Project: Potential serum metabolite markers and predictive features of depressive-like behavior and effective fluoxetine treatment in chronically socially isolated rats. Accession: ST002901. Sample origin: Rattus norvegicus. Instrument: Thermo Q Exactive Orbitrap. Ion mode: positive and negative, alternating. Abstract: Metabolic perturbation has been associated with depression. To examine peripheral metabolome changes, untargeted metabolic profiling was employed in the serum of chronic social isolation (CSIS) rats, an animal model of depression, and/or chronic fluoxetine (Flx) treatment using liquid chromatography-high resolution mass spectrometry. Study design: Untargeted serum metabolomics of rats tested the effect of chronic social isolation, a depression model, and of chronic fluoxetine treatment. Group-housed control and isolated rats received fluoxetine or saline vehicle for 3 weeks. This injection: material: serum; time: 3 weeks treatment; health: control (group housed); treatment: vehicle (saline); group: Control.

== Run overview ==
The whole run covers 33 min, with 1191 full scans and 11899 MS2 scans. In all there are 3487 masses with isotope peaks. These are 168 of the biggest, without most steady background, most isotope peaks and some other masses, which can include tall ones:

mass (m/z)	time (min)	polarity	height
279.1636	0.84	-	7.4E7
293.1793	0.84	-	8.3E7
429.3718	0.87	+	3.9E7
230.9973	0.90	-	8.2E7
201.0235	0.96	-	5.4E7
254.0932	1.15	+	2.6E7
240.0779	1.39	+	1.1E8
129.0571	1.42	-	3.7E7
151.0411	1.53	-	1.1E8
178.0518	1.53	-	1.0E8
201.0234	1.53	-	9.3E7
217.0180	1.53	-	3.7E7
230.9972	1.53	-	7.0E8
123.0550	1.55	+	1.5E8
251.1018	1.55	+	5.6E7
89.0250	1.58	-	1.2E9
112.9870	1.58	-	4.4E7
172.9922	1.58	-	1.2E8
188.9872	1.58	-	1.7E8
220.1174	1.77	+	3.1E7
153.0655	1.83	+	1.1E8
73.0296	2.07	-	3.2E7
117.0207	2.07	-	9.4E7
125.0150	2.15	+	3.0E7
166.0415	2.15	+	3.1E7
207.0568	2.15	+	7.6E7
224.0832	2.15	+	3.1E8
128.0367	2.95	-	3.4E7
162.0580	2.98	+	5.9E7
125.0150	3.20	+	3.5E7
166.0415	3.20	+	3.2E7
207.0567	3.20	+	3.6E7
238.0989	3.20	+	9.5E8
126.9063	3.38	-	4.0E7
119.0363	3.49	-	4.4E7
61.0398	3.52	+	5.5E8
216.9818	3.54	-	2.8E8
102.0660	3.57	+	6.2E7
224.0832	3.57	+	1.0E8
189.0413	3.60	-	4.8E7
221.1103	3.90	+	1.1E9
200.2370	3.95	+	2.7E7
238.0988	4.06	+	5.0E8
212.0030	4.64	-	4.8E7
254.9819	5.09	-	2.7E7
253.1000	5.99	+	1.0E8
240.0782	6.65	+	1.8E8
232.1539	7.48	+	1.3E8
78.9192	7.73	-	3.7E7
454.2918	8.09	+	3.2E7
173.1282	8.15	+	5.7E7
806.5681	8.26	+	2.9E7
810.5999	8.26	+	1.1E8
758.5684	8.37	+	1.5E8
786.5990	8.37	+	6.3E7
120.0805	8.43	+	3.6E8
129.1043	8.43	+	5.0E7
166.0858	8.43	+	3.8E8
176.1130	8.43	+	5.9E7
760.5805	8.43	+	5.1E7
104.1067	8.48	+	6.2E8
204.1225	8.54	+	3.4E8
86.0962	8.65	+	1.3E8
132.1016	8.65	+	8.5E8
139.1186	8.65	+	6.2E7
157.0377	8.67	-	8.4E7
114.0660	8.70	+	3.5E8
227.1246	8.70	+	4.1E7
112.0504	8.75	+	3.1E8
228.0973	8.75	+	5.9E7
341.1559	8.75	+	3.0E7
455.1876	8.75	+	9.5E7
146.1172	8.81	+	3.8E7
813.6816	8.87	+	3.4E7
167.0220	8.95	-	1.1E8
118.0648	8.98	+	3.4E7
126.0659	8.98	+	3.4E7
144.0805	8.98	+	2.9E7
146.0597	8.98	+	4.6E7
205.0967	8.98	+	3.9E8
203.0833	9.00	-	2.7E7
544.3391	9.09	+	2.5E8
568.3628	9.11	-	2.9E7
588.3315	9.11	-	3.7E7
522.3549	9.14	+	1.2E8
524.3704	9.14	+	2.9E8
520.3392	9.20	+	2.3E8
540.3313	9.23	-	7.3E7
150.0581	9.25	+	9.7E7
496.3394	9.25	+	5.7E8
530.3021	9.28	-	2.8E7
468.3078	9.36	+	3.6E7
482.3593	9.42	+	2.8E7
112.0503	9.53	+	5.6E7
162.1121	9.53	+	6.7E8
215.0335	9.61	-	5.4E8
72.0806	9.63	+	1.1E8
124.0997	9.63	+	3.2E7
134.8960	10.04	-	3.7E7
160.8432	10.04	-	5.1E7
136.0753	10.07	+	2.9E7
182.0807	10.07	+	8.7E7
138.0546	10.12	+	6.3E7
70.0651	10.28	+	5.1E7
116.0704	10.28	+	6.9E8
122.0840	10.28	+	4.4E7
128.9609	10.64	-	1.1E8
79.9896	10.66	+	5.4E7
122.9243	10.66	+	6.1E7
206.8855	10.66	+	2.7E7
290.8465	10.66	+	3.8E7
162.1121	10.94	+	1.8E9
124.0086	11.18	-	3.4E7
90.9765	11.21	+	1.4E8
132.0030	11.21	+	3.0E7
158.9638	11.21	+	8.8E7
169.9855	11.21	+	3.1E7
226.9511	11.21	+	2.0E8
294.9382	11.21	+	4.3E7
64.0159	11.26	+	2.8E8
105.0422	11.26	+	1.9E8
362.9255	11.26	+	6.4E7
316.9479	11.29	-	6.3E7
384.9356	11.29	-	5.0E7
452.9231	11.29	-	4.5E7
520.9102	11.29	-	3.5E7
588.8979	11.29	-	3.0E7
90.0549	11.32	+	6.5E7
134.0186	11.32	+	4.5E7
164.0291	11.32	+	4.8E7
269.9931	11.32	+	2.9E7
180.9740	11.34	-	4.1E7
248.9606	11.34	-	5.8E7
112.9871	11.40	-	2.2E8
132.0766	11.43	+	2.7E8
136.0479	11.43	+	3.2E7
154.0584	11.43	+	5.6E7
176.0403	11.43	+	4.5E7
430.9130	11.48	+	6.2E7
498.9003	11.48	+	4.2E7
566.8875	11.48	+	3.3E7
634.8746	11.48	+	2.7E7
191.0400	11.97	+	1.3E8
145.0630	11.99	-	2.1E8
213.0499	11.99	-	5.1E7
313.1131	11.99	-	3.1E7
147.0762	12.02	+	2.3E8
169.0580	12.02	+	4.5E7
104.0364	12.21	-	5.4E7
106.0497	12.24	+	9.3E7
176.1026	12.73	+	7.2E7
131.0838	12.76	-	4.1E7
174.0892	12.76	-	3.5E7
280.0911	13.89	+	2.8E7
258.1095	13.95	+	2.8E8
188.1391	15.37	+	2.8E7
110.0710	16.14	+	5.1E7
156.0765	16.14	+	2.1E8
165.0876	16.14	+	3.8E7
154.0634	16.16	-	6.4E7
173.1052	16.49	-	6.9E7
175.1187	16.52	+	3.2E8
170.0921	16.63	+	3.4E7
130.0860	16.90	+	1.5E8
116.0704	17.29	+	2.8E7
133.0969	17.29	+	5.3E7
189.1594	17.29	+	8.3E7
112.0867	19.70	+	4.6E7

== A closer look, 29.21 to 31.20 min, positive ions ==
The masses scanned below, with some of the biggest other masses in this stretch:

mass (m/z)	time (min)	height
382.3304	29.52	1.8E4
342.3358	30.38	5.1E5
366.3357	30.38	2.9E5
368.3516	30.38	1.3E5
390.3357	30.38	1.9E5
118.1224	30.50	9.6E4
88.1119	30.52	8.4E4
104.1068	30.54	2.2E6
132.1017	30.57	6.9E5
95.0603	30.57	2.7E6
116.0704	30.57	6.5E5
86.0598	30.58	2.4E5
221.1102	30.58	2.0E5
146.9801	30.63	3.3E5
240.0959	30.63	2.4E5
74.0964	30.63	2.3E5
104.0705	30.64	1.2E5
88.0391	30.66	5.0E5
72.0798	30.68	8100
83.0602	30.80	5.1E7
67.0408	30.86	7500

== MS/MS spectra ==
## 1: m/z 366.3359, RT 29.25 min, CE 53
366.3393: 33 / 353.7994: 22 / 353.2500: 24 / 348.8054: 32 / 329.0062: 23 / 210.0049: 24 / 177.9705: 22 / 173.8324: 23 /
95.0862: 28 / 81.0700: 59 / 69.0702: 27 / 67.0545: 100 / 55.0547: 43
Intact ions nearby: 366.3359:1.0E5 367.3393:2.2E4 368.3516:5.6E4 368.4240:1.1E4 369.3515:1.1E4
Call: Composition C23H44NO2+; not identified further.
Annotated peaks:
- 366.3393 C23H44NO2+ (precursor)
- 95.0862 C7H11+
- 81.0700 C6H9+
- 69.0702 C5H9+
- 67.0545 C5H7+
- 55.0547 C4H7+

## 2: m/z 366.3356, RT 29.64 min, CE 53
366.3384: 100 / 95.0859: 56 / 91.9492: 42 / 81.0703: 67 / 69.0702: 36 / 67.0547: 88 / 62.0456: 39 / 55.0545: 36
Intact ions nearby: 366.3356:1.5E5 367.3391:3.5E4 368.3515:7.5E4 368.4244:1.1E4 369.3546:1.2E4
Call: Composition C23H44NO2+; not identified further.
Annotated peaks:
- 366.3384 C23H44NO2+ (precursor)
- 95.0859 C7H11+
- 81.0703 C6H9+
- 69.0702 C5H9+
- 67.0547 C5H7+
- 55.0545 C4H7+

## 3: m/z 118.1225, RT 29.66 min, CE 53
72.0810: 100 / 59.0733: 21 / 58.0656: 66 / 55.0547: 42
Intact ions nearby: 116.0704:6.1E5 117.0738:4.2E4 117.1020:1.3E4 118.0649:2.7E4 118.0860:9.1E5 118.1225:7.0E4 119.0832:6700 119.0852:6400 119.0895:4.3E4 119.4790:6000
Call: Composition C6H16NO+; not identified further. Likely class: Organonitrogen compounds.
Annotated peaks:
- 72.0810 C4H10N+ (C2H6O lost)
- 58.0656 C3H8N+ (C3H8O lost)
- 55.0547 C4H7+
Chance of each structure for C6H16NO [M]+:
- 2-methylcholine, CC(O)C[N+](C)(C)C 10%
- none of these 90%

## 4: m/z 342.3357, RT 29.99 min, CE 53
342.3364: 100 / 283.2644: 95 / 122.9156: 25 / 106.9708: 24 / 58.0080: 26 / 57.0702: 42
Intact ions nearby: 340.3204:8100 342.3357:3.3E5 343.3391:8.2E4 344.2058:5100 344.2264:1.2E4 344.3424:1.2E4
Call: Composition C21H44NO2+; not identified further.
Annotated peaks:
- 342.3364 C21H44NO2+ (precursor)
- 283.2644 C18H35O2+ (C3H9N lost)
- 57.0702 C4H9+
Chance of each structure for C21H44NO2 [M]+:
- hexadecanoylcholine, CCCCCCCCCCCCCCCC(=O)OCC[N+](C)(C)C 35%
- none of these 65%

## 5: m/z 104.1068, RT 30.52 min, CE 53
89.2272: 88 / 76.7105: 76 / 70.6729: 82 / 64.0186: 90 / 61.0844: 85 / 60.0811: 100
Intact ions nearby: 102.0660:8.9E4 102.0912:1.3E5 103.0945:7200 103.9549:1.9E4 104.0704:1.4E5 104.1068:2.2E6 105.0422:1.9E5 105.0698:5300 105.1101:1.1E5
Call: Composition C5H14NO+; not identified further. Some main peaks are unassigned, so the spectrum may be mixed.

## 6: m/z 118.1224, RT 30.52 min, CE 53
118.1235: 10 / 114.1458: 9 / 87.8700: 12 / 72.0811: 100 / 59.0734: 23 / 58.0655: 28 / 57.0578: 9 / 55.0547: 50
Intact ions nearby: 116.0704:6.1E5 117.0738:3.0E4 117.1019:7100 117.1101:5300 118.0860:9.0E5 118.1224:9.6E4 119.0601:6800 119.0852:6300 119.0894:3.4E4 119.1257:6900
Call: Composition C6H16NO+; not identified further. Likely class: Organonitrogen compounds.
Annotated peaks:
- 118.1235 C6H16NO+ (precursor)
- 72.0811 C4H10N+ (C2H6O lost)
- 58.0655 C3H8N+ (C3H8O lost)
- 55.0547 C4H7+
Chance of each structure for C6H16NO [M]+:
- 2-methylcholine, CC(O)C[N+](C)(C)C 10%
- none of these 90%

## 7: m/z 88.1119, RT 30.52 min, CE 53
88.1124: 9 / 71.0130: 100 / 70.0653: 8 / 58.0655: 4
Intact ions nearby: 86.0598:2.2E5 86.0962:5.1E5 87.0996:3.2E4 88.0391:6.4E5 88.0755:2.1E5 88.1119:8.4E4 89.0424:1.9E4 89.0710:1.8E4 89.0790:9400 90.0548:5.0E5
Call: Best ion formula, uncertain: C5H14N+. Some main peaks are unassigned, so the spectrum may be mixed. The spectrum may be mixed.

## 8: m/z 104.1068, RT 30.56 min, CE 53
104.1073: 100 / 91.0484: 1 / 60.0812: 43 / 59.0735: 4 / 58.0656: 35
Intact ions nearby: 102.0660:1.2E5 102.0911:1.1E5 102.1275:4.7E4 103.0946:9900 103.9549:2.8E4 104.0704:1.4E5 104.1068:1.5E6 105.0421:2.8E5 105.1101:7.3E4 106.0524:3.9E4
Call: Tentatively Choline, C[N+](C)(C)CCO (C5H14NO, [M]+). Likely class: Organonitrogen compounds.
Annotated peaks:
- 104.1073 C5H14NO+ (precursor)
- 60.0812 C3H10N+ (C2H4O lost)
- 58.0656 C3H8N+ (C2H6O lost)
Chance of each structure for C5H14NO [M]+:
- Choline, C[N+](C)(C)CCO 67%
- none of these 33%

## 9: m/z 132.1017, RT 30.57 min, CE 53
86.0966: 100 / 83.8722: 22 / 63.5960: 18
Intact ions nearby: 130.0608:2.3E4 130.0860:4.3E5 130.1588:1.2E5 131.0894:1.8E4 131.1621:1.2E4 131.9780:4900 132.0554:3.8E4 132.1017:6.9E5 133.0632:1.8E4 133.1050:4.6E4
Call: Ion C6H14NO2+, likely [M+H]+ of C6H13NO2; structure open. Likely class: Carboxylic acids and derivatives. A better scan would help confirm this.
Annotated peaks:
- 86.0966 C5H12N+ (CH2O2 lost)
Chance of each structure for C6H13NO2 [M+H]+:
- Isoleucine, CCC(C)C(N)C(=O)O 25%
- Leucine, CC(C)CC(N)C(=O)O 4%
- none of these 71%

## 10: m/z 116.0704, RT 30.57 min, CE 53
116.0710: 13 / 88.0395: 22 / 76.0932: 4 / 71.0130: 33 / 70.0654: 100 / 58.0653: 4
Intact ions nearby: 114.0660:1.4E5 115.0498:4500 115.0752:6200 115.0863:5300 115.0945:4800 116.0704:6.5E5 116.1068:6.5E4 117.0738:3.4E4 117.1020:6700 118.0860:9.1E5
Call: Tentatively Proline, O=C(O)C1CCCN1 (C5H9NO2, [M+H]+). Likely class: Carboxylic acids and derivatives.
Annotated peaks:
- 116.0710 C5H10NO2+ (precursor)
- 88.0395 C3H6NO2+ (C2H4 lost)
- 71.0130 C3H3O2+ (C2H7N lost)
- 70.0654 C4H8N+ (CH2O2 lost)
Chance of each structure for C5H9NO2 [M+H]+:
- Proline, O=C(O)C1CCCN1 59%
- none of these 41%

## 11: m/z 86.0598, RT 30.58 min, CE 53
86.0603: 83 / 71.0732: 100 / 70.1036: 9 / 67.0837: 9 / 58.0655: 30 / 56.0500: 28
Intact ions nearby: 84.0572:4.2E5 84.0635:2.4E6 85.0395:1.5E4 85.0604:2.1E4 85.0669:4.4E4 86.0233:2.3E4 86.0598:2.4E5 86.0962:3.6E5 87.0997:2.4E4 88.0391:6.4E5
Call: Ion C4H8NO+, likely [M+H]+ of C4H7NO; structure open. The spectrum may be mixed.

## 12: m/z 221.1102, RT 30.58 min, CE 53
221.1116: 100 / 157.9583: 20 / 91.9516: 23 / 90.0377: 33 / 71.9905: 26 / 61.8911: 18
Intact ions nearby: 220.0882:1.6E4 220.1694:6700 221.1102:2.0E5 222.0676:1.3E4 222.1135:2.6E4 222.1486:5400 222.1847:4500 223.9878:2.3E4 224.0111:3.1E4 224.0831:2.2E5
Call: Likely Xylazine, Cc1cccc(C)c1NC1=NCCCS1 (C12H16N2S, [M+H]+).

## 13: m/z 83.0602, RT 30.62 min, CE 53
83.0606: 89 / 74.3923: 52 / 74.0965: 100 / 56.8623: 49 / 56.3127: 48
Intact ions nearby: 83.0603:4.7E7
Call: Composition C4H7N2+; not identified further. A better scan would help confirm this. Some main peaks are unassigned, so the spectrum may be mixed.

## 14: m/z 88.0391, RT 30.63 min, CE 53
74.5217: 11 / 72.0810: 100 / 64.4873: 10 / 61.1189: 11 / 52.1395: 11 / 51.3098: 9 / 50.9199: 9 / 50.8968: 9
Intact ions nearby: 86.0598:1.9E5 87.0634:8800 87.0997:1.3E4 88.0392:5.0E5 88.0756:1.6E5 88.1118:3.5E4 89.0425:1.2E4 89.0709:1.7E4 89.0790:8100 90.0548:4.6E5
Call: Best ion formula, uncertain: C3H6NO2+. Some main peaks are unassigned, so the spectrum may be mixed.

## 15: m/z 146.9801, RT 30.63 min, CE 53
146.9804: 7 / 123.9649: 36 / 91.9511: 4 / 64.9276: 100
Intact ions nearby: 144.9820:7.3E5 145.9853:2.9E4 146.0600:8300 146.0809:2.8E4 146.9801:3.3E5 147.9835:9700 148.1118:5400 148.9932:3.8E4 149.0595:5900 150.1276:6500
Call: Reads as inorganic or metal-containing ion. A better scan would help confirm this.

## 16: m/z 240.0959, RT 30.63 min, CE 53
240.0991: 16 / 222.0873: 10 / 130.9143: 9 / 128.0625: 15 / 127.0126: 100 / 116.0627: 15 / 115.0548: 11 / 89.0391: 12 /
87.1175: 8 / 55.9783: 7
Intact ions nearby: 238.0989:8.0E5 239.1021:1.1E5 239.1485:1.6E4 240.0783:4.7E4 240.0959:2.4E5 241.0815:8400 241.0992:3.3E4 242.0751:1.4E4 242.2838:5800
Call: Composition C13H17ClNO+; not identified further. What was isolated is the M+2 isotope of that ion.

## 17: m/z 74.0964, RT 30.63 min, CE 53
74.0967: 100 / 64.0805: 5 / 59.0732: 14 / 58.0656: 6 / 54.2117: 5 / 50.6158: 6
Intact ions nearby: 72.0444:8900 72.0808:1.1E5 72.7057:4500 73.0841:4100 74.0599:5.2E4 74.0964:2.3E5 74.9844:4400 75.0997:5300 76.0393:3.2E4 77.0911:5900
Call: Ion C4H12N+, likely [M+H]+ of C4H11N; structure open. Likely class: Organonitrogen compounds.
Annotated peaks:
- 74.0967 C4H12N+ (precursor)
- 58.0656 C3H8N+ (CH4 lost)

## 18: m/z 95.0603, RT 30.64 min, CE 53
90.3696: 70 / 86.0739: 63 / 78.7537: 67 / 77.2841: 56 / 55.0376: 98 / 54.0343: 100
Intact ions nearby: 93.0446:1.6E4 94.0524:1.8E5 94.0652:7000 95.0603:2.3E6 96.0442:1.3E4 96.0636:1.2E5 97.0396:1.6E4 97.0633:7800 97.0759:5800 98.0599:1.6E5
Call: Composition C5H7N2+; not identified further. Some main peaks are unassigned, so the spectrum may be mixed.

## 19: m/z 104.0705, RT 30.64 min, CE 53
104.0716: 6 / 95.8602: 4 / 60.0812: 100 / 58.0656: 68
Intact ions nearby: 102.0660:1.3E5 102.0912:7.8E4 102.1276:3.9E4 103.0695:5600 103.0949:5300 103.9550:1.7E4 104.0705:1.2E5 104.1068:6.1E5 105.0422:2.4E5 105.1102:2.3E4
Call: Ion C4H10NO2+, likely [M+H]+ of C4H9NO2; structure open. The spectrum may be mixed.
Annotated peaks:
- 104.0716 C4H10NO2+ (precursor)
- 60.0812 C3H10N+ (CO2 lost)
- 58.0656 C3H8N+ (CH2O2 lost)

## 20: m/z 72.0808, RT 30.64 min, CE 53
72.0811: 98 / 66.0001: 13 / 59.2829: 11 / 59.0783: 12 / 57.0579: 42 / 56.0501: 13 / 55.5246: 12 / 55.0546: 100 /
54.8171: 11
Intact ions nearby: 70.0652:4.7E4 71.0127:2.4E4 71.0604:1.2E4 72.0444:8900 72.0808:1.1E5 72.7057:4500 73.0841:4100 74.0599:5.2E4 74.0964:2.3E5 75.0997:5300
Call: Ion C4H10N+, likely [M+H]+ of C4H9N; structure open.
Annotated peaks:
- 72.0811 C4H10N+ (precursor)
- 56.0501 C3H6N+ (CH4 lost)
- 55.0546 C4H7+ (NH3 lost)

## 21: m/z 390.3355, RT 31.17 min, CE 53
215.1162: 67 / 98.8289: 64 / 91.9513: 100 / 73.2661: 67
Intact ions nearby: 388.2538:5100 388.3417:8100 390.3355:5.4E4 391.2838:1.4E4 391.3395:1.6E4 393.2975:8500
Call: Composition C25H44NO2+; not identified further. A better scan would help confirm this. Some main peaks are unassigned, so the spectrum may be mixed.

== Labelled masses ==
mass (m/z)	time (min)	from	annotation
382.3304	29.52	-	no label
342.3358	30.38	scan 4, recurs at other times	C21H44NO2+ (perhaps background, or a peak's tail)
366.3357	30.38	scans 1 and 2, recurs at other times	C23H44NO2+ (perhaps background, or a peak's tail)
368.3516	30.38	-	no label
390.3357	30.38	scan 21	probably C25H44NO2+ (the spectrum may be mixed)
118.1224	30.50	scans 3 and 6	C6H16NO+
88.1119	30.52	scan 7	tentatively C5H14N+ (the spectrum may be mixed)
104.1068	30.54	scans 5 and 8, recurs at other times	tentatively Choline, C5H14NO [M]+ (perhaps background, or a peak's tail)
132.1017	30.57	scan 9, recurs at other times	probably C6H13NO2 [M+H]+ (perhaps background, or a peak's tail)
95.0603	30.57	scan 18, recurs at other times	probably C5H7N2+ (the spectrum may be mixed) (perhaps background, or a peak's tail)
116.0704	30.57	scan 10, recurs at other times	tentatively Proline, C5H9NO2 [M+H]+ (perhaps background, or a peak's tail)
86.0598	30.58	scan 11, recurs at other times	probably C4H7NO [M+H]+ (the spectrum may be mixed) (perhaps background, or a peak's tail)
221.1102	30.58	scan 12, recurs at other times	likely Xylazine, C12H16N2S [M+H]+ (perhaps background, or a peak's tail)
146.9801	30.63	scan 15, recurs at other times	probably an inorganic or metal-containing ion (perhaps background, or a peak's tail)
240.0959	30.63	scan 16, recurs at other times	perhaps an isotope peak of C13H17ClNO+ (perhaps background, or a peak's tail)
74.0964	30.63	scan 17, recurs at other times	probably C4H11N [M+H]+ (perhaps background, or a peak's tail)
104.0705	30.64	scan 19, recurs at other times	probably C4H9NO2 [M+H]+ (the spectrum may be mixed) (perhaps background, or a peak's tail)
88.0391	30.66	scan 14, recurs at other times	tentatively C3H6NO2+ (the spectrum may be mixed) (perhaps background, or a peak's tail)
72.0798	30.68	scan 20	probably C4H9N [M+H]+
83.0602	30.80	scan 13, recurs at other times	probably C4H7N2+ (the spectrum may be mixed) (perhaps background, or a peak's tail)
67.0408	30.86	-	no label